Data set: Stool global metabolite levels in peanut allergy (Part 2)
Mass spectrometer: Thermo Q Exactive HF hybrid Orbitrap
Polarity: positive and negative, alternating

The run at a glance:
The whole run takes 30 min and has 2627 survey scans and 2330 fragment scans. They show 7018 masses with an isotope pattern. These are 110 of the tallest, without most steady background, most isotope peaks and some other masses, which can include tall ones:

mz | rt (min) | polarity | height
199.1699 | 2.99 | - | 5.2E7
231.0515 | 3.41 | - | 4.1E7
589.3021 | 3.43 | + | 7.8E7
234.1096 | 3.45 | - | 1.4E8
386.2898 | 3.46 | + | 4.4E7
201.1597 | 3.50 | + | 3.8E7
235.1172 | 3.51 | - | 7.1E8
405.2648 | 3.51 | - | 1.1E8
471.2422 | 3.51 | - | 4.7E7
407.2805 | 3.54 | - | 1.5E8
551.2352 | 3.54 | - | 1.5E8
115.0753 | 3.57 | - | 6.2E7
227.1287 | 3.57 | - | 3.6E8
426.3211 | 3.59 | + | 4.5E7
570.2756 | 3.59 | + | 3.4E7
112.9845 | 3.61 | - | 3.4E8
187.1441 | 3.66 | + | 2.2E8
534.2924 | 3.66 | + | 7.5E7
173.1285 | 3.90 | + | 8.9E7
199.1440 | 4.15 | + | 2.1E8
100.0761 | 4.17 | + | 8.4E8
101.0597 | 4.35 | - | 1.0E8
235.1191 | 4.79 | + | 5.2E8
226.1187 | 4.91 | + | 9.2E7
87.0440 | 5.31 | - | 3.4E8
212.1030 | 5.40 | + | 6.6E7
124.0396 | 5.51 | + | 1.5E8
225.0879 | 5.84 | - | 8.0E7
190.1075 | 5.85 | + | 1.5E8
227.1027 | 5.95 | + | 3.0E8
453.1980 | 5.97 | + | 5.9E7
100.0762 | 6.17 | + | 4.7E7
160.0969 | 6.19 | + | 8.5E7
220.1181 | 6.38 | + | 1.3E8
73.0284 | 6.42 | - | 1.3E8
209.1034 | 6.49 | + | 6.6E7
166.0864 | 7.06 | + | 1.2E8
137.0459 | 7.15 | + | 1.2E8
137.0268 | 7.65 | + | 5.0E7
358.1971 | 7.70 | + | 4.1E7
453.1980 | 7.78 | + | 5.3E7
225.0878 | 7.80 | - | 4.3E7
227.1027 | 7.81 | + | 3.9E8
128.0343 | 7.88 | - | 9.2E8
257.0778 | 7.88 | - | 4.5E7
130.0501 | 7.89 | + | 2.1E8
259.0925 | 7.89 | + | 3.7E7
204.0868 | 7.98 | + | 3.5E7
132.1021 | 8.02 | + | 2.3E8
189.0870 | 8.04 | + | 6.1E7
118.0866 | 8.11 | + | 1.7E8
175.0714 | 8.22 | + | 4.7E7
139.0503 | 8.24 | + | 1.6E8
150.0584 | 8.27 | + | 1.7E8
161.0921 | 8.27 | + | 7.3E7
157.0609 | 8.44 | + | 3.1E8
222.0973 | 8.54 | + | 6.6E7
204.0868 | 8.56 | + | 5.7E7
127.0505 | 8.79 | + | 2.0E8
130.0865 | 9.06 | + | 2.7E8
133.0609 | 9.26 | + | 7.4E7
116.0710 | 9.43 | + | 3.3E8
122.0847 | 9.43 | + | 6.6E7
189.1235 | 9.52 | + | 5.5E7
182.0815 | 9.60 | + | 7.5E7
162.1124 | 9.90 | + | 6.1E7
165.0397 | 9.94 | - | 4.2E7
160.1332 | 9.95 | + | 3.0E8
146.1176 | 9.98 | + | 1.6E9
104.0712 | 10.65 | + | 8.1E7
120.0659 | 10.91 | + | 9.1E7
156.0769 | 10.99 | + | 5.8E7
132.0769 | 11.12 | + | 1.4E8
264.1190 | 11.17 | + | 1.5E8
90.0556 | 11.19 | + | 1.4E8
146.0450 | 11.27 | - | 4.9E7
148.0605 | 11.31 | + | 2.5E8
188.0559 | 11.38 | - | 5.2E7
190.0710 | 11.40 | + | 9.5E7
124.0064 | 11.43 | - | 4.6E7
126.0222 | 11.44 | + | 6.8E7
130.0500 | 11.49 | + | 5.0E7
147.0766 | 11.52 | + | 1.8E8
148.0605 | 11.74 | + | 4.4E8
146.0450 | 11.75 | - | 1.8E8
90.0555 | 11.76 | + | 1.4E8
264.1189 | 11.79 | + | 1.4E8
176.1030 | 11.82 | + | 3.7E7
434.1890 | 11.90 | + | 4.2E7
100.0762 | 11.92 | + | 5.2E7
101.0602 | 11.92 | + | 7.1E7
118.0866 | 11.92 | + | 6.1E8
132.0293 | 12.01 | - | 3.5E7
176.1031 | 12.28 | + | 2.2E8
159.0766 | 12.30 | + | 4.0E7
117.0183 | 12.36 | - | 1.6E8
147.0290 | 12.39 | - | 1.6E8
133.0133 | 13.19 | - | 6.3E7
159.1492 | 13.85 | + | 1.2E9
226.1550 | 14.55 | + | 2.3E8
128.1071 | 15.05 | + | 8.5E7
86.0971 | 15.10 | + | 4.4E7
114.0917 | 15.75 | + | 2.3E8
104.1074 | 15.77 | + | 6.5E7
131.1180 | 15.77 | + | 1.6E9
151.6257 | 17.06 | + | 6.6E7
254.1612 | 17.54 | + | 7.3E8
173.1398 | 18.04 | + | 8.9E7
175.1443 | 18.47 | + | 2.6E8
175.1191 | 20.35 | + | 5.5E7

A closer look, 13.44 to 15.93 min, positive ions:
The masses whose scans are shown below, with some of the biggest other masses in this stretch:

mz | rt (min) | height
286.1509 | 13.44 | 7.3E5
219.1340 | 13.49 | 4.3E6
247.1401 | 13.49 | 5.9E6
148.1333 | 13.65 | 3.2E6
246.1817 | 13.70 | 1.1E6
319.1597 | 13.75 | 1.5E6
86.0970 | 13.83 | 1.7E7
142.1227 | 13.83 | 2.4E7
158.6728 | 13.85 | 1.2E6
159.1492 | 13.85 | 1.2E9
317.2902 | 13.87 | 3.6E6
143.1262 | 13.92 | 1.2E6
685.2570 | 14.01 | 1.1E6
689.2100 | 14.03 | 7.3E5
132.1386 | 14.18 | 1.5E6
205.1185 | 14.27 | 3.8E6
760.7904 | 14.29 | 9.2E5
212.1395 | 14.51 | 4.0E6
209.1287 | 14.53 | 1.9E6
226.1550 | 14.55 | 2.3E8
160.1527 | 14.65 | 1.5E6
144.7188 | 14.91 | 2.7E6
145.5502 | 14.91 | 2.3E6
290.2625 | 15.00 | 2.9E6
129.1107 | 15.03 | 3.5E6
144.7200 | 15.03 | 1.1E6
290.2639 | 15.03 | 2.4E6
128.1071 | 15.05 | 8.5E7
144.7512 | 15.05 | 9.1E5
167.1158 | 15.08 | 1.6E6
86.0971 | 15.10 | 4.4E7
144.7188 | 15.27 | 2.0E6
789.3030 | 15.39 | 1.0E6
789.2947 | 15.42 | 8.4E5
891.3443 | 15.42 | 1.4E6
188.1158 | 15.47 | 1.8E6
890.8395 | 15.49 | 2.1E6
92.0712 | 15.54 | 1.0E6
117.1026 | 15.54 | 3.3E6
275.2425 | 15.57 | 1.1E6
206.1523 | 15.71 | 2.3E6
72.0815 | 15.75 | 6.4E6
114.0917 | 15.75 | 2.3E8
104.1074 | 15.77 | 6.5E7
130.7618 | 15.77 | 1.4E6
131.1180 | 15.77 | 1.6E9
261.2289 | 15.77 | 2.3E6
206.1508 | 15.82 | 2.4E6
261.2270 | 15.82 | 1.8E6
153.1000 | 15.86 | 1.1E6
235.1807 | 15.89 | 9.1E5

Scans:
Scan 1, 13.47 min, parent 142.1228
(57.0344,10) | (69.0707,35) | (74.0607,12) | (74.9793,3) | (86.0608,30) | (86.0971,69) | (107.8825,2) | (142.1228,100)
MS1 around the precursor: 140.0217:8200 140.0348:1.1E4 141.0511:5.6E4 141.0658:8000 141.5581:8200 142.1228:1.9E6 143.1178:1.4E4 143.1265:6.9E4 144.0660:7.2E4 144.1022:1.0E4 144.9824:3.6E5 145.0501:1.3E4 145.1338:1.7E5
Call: The ion is C8H16NO+. Confidence 1.00.
Peaks:
  142.1228 C8H16NO+ (precursor)
  86.0971 C5H12N+ (loss of C3H4O)
  86.0608 C4H8NO+ (loss of C4H8)
  74.0607 C3H8NO+ (loss of C5H8)
  69.0707 C5H9+ (loss of C3H7NO)
  57.0344 C3H5O+ (loss of C5H11N)

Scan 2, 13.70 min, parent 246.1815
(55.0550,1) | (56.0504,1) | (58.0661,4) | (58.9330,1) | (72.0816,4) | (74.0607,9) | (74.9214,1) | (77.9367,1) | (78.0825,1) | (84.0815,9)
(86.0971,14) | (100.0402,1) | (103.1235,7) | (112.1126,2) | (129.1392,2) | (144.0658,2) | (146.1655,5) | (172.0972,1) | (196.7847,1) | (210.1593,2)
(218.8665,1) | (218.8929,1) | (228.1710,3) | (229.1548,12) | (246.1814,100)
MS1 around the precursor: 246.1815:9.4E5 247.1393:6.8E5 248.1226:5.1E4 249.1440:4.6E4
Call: [M+H]+ of C11H23N3O3; best candidate, uncertain: N8-succinylspermidine, NCCCNCCCCNC(=O)CCC(=O)O. Confidence 0.63.
Structure candidates for C11H23N3O3 [M+H]+, most likely first:
  0.63 N8-succinylspermidine, NCCCNCCCCNC(=O)CCC(=O)O
  0.03 4-[4-aminobutyl(3-aminopropyl)amino]-4-oxobutanoic acid, NCCCCN(CCCN)C(=O)CCC(=O)O
  0.34 something else
Peaks:
  246.1814 C11H24N3O3+ (precursor)
  229.1548 C11H21N2O3+ (loss of NH3)
  228.1710 C11H22N3O2+ (loss of H2O)
  172.0972 C8H14NO3+ (loss of C3H10N2)
  146.1655 C7H20N3+
  144.0658 C6H10NO3+
  129.1392 C7H17N2+
  112.1126 C7H14N+
  103.1235 C5H15N2+
  100.0402 C4H6NO2+
  86.0971 C5H12N+
  84.0815 C5H10N+
  74.0607 C3H8NO+
  72.0816 C4H10N+
  58.0661 C3H8N+
  56.0504 C3H6N+
  55.0550 C4H7+

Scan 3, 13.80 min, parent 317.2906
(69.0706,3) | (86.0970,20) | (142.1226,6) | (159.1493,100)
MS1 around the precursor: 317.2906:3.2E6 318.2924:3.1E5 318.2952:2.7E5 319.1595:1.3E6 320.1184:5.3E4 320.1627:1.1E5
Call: The ion is C16H37N4O2+. Confidence 0.99.
Peaks:
  159.1493 C8H19N2O+
  142.1226 C8H16NO+
  86.0970 C5H12N+

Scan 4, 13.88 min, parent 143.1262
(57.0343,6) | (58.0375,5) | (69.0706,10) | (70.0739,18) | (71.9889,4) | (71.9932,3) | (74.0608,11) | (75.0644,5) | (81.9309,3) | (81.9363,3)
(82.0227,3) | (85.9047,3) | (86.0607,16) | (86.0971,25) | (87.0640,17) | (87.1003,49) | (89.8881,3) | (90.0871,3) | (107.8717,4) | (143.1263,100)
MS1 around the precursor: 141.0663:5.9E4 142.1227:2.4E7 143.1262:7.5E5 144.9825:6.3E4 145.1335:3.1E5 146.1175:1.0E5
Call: The ion is C8H16NO+. What was isolated is the M+1 isotope of that ion.

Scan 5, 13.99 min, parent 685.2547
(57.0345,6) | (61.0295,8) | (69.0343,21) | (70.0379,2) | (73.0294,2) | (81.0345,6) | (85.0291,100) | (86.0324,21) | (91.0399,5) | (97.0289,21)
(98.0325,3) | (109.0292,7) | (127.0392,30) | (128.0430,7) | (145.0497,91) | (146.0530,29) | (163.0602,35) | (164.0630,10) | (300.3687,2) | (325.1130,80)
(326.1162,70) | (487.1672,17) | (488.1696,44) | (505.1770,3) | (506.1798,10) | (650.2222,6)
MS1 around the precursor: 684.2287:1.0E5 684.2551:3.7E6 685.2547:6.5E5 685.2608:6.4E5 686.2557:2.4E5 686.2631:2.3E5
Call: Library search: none. Formula: undetermined. Low-mass fragments fit 127.0392 C6H7O3+, 109.0292 C6H5O2+, 97.0289 C5H5O2+, 91.0399 C3H7O3+, 85.0291 C4H5O2+, 81.0345 C5H5O+, 69.0343 C4H5O+.

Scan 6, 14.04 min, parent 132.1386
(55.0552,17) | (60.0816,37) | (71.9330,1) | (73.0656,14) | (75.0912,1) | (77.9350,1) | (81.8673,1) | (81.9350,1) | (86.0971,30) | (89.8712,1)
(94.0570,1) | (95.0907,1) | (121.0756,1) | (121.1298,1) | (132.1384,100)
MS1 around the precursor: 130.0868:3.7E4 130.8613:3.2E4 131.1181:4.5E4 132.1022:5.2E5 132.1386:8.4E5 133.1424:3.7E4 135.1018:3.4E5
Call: The ion is C7H18NO+. Confidence 1.00.
Structure candidates for C7H18NO [M]+, most likely first:
  0.08 3-hydroxybutan-2-yl(trimethyl)azanium, CC(O)C(C)[N+](C)(C)C
  0.08 4-hydroxybutyl(trimethyl)azanium, C[N+](C)(C)CCCCO
  0.07 2-hydroxybutyl(trimethyl)azanium, CCC(O)C[N+](C)(C)C
  0.77 something else
Peaks:
  132.1384 C7H18NO+ (precursor)
  86.0971 C5H12N+ (loss of C2H6O)
  73.0656 C4H9O+ (loss of C3H9N)
  60.0816 C3H10N+ (loss of C4H8O)
  55.0552 C4H7+

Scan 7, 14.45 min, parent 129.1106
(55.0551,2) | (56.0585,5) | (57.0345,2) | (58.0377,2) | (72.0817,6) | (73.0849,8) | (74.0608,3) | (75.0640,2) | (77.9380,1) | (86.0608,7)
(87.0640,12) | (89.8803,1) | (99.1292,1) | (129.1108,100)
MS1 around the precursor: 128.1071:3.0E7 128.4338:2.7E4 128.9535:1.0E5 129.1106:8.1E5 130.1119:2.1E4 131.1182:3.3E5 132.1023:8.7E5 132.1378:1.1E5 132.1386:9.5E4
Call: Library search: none. Formula: undetermined. Losses from the precursor: C3H6 to 87.0640.

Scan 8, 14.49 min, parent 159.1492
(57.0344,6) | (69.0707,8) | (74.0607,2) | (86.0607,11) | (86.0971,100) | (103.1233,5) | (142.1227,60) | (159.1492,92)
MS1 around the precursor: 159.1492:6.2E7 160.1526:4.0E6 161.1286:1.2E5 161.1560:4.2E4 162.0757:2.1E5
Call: Level 2: C3:0 Cadaverine | C8H18N2O | [M+H]+ | O=C(CC)NCCCCCN.
Peaks:
  159.1492 C8H19N2O+ (precursor)
  142.1227 C8H16NO+ (loss of NH3)
  103.1233 C5H15N2+ from *NCCCCCN
  86.0971 C5H12N+ from *CCCCCN
  86.0607 C4H8NO+ from *CNC(=O)CC
  74.0607 C3H8NO+ (loss of C5H11N)
  69.0707 C5H9+ (loss of C3H10N2O)
  57.0344 C3H5O+

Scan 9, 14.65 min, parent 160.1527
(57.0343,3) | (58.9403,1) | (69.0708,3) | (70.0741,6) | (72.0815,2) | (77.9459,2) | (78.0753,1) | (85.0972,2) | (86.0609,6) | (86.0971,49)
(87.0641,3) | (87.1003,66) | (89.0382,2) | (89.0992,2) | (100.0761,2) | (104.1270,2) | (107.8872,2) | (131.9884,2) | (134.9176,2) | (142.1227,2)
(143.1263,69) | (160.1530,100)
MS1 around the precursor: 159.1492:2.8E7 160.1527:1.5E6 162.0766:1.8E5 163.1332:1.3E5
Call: The ion is C8H19N2O+. What was isolated is the M+1 isotope of that ion.

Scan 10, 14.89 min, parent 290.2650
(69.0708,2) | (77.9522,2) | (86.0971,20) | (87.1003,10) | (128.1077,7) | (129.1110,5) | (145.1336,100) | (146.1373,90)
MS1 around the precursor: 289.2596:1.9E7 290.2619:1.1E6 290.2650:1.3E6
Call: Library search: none. Formula: undetermined. Low-mass fragments fit 86.0971 C5H12N+. The spectrum may be mixed.

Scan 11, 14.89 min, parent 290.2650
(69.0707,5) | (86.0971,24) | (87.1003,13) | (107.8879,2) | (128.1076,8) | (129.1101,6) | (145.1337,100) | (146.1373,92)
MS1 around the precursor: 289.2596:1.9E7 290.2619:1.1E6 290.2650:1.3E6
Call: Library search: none. Formula: undetermined. Low-mass fragments fit 86.0971 C5H12N+. The spectrum may be mixed.

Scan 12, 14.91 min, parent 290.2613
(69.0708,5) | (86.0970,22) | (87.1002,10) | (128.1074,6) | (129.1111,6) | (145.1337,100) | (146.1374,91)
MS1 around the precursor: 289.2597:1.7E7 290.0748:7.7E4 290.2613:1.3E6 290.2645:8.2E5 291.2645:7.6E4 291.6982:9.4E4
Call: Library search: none. Formula: undetermined. Low-mass fragments fit 86.0970 C5H12N+.

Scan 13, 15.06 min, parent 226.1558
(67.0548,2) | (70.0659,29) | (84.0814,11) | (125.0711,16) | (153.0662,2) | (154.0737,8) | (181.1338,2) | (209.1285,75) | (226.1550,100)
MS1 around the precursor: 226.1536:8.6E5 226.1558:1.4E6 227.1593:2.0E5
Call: C11H20N3O2+; most likely C11H19N3O2 as [M+H]+. No structure assigned. Confidence 0.83. Class: Carboxylic acids and derivatives.
Peaks:
  226.1550 C11H20N3O2+ (precursor)
  209.1285 C11H17N2O2+ (loss of NH3)
  154.0737 C7H10N2O2+•
  125.0711 C6H9N2O+
  84.0814 C5H10N+
  70.0659 C4H8N+

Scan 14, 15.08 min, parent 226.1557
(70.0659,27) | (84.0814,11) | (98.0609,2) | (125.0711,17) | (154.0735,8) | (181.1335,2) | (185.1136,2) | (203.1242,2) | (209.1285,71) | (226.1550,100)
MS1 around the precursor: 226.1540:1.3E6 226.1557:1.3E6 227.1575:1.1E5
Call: C11H20N3O2+; most likely C11H19N3O2 as [M+H]+. No structure assigned. Confidence 0.83. Class: Carboxylic acids and derivatives.
Peaks:
  226.1550 C11H20N3O2+ (precursor)
  209.1285 C11H17N2O2+ (loss of NH3)
  154.0735 C7H10N2O2+•
  125.0711 C6H9N2O+
  84.0814 C5H10N+
  70.0659 C4H8N+

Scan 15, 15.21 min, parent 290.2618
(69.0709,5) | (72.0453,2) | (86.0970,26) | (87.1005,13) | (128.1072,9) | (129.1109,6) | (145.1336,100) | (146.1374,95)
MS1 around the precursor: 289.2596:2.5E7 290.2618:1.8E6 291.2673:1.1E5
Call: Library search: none. Formula: undetermined. Low-mass fragments fit 86.0970 C5H12N+.

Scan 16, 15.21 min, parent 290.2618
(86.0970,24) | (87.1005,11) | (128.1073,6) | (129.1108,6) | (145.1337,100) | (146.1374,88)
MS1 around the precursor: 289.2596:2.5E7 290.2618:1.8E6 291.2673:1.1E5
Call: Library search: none. Formula: undetermined. Low-mass fragments fit 86.0970 C5H12N+.

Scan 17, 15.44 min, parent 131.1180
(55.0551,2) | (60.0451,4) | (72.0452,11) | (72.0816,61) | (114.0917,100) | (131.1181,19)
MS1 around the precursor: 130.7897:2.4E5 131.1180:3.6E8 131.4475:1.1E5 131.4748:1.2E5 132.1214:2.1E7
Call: [M+H]+, C6H14N2O, C(N)CCCNC(C)=O, N-acetylputrescine [level 2]. (Carboximidic acids and derivatives).
Peaks:
  131.1181 C6H15N2O+ (precursor)
  114.0917 C6H12NO+ (loss of NH3)
  72.0816 C4H10N+ from *CCCCN
  72.0452 C3H6NO+ (loss of C3H9N)
  60.0451 C2H6NO+ (loss of C4H9N)
  55.0551 C4H7+ (loss of C2H8N2O)

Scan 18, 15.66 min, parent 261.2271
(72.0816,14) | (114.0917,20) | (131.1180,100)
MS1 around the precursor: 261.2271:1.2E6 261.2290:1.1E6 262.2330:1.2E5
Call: The ion at 131.1180 would be the monomer if this is a proton-bound dimer. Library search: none. Formula: undetermined. Low-mass fragments fit 114.0917 C6H12NO+.

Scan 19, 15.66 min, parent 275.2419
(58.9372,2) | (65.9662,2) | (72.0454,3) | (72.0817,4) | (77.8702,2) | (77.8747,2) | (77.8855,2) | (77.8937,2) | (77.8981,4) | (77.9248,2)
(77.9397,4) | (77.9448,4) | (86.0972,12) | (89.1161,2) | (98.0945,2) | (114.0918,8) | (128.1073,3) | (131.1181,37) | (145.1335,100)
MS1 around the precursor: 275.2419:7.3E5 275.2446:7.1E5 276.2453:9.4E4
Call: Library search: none. Formula: undetermined.

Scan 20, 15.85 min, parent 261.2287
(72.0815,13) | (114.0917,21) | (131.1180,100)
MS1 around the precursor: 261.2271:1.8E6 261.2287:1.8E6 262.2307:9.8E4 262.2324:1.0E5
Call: This mass peaks at the same time as that of scan 17, and together they fit one molecule, C6H14N2O, as [M+H]+ there and [2M+H]+ here. Going by this scan only: The ion at 131.1180 would be the monomer if this is a proton-bound dimer. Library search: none. Candidate ion formulas, none certain: C12H29N4O2+, score 0.77. If right, neutral C12H28N4O2, [M+H]+. If C12H29N4O2+: assigned ions: 131.1180 C6H15N2O+, 114.0917 C6H12NO+, 72.0815 C4H10N+.

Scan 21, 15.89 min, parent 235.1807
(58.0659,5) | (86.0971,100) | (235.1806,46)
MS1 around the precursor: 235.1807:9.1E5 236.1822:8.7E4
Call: C14H23N2O+; most likely C14H22N2O as [M+H]+. No structure assigned. Confidence 0.99.
Peaks:
  235.1806 C14H23N2O+ (precursor)
  86.0971 C5H12N+
  58.0659 C3H8N+

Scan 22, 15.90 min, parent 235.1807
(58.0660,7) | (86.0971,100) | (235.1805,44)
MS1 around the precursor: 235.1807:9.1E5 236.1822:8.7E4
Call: C14H23N2O+; most likely C14H22N2O as [M+H]+. No structure assigned. Confidence 0.99.
Peaks:
  235.1805 C14H23N2O+ (precursor)
  86.0971 C5H12N+
  58.0660 C3H8N+

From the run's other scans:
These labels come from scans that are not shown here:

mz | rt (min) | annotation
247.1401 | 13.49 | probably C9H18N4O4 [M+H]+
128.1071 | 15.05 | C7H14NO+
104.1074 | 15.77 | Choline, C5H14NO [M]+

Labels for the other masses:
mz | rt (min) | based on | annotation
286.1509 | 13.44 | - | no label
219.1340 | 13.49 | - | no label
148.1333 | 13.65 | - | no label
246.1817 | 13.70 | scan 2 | tentatively N8-succinylspermidine, C11H23N3O3 [M+H]+
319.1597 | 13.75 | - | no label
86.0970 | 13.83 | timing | probably an in-source fragment of the molecule that gives 159.1492 (putatively C3:0 Cadaverine)
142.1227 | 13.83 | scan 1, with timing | probably [M+H-NH3]+ of the molecule that gives 159.1492 (putatively C3:0 Cadaverine)
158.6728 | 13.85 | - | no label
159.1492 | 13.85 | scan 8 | putatively C3:0 Cadaverine, C8H18N2O [M+H]+
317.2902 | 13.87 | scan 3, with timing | probably [2M+H]+ of the molecule that gives 159.1492 (putatively C3:0 Cadaverine)
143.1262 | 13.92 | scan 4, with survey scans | probably an isotope peak of 142.1227
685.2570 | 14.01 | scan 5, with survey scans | probably an isotope peak of 684.2549
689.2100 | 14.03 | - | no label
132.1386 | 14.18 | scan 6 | C7H18NO+
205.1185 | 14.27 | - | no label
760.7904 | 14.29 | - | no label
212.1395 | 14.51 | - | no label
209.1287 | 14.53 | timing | probably [M+H-NH3]+ of the molecule that gives 226.1550 (C11H19N3O2)
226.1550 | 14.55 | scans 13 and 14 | probably C11H19N3O2 [M+H]+
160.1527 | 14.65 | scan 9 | perhaps an isotope peak of C8H19N2O+
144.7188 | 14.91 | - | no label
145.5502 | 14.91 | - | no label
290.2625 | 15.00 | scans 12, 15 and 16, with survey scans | probably an isotope peak of 289.2596
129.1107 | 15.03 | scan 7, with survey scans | probably an isotope peak of 128.1071
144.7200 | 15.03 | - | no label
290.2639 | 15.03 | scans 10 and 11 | no label
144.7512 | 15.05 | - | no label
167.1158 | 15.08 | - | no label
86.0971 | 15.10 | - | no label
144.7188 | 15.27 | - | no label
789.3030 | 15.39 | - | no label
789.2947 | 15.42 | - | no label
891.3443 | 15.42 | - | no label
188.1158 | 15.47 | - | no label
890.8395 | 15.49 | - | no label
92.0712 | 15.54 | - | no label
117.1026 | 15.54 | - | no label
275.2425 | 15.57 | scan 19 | no label
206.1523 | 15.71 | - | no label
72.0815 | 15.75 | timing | probably an in-source fragment of the molecule that gives 131.1180 (putatively N-acetylputrescine)
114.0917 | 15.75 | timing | probably [M+H-NH3]+ of the molecule that gives 131.1180 (putatively N-acetylputrescine)
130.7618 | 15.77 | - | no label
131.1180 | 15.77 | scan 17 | putatively N-acetylputrescine, C6H14N2O [M+H]+
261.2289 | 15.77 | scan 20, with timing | probably [2M+H]+ of the molecule that gives 131.1180 (putatively N-acetylputrescine)
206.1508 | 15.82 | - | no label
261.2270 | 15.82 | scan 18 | no label
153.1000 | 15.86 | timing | probably [M+Na]+ of the molecule that gives 131.1180 (putatively N-acetylputrescine)
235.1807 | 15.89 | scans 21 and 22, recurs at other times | probably C14H22N2O [M+H]+ (perhaps background, or a peak's tail)

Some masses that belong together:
- At 13.85 min, 4 masses probably come from one molecule, putatively C3:0 Cadaverine (C8H18N2O): 159.1492 [M+H]+, 317.2902 [2M+H]+, 142.1227 [M+H-NH3]+ and 86.0970 fragment.
- At 14.55 min, 2 masses probably come from one molecule, C11H19N3O2: 226.1550 [M+H]+ and 209.1287 [M+H-NH3]+.
- At 15.77 min, 5 masses probably come from one molecule, putatively N-acetylputrescine (C6H14N2O): 131.1180 [M+H]+, 153.1000 [M+Na]+, 261.2289 [2M+H]+, 114.0917 [M+H-NH3]+ and 72.0815 fragment.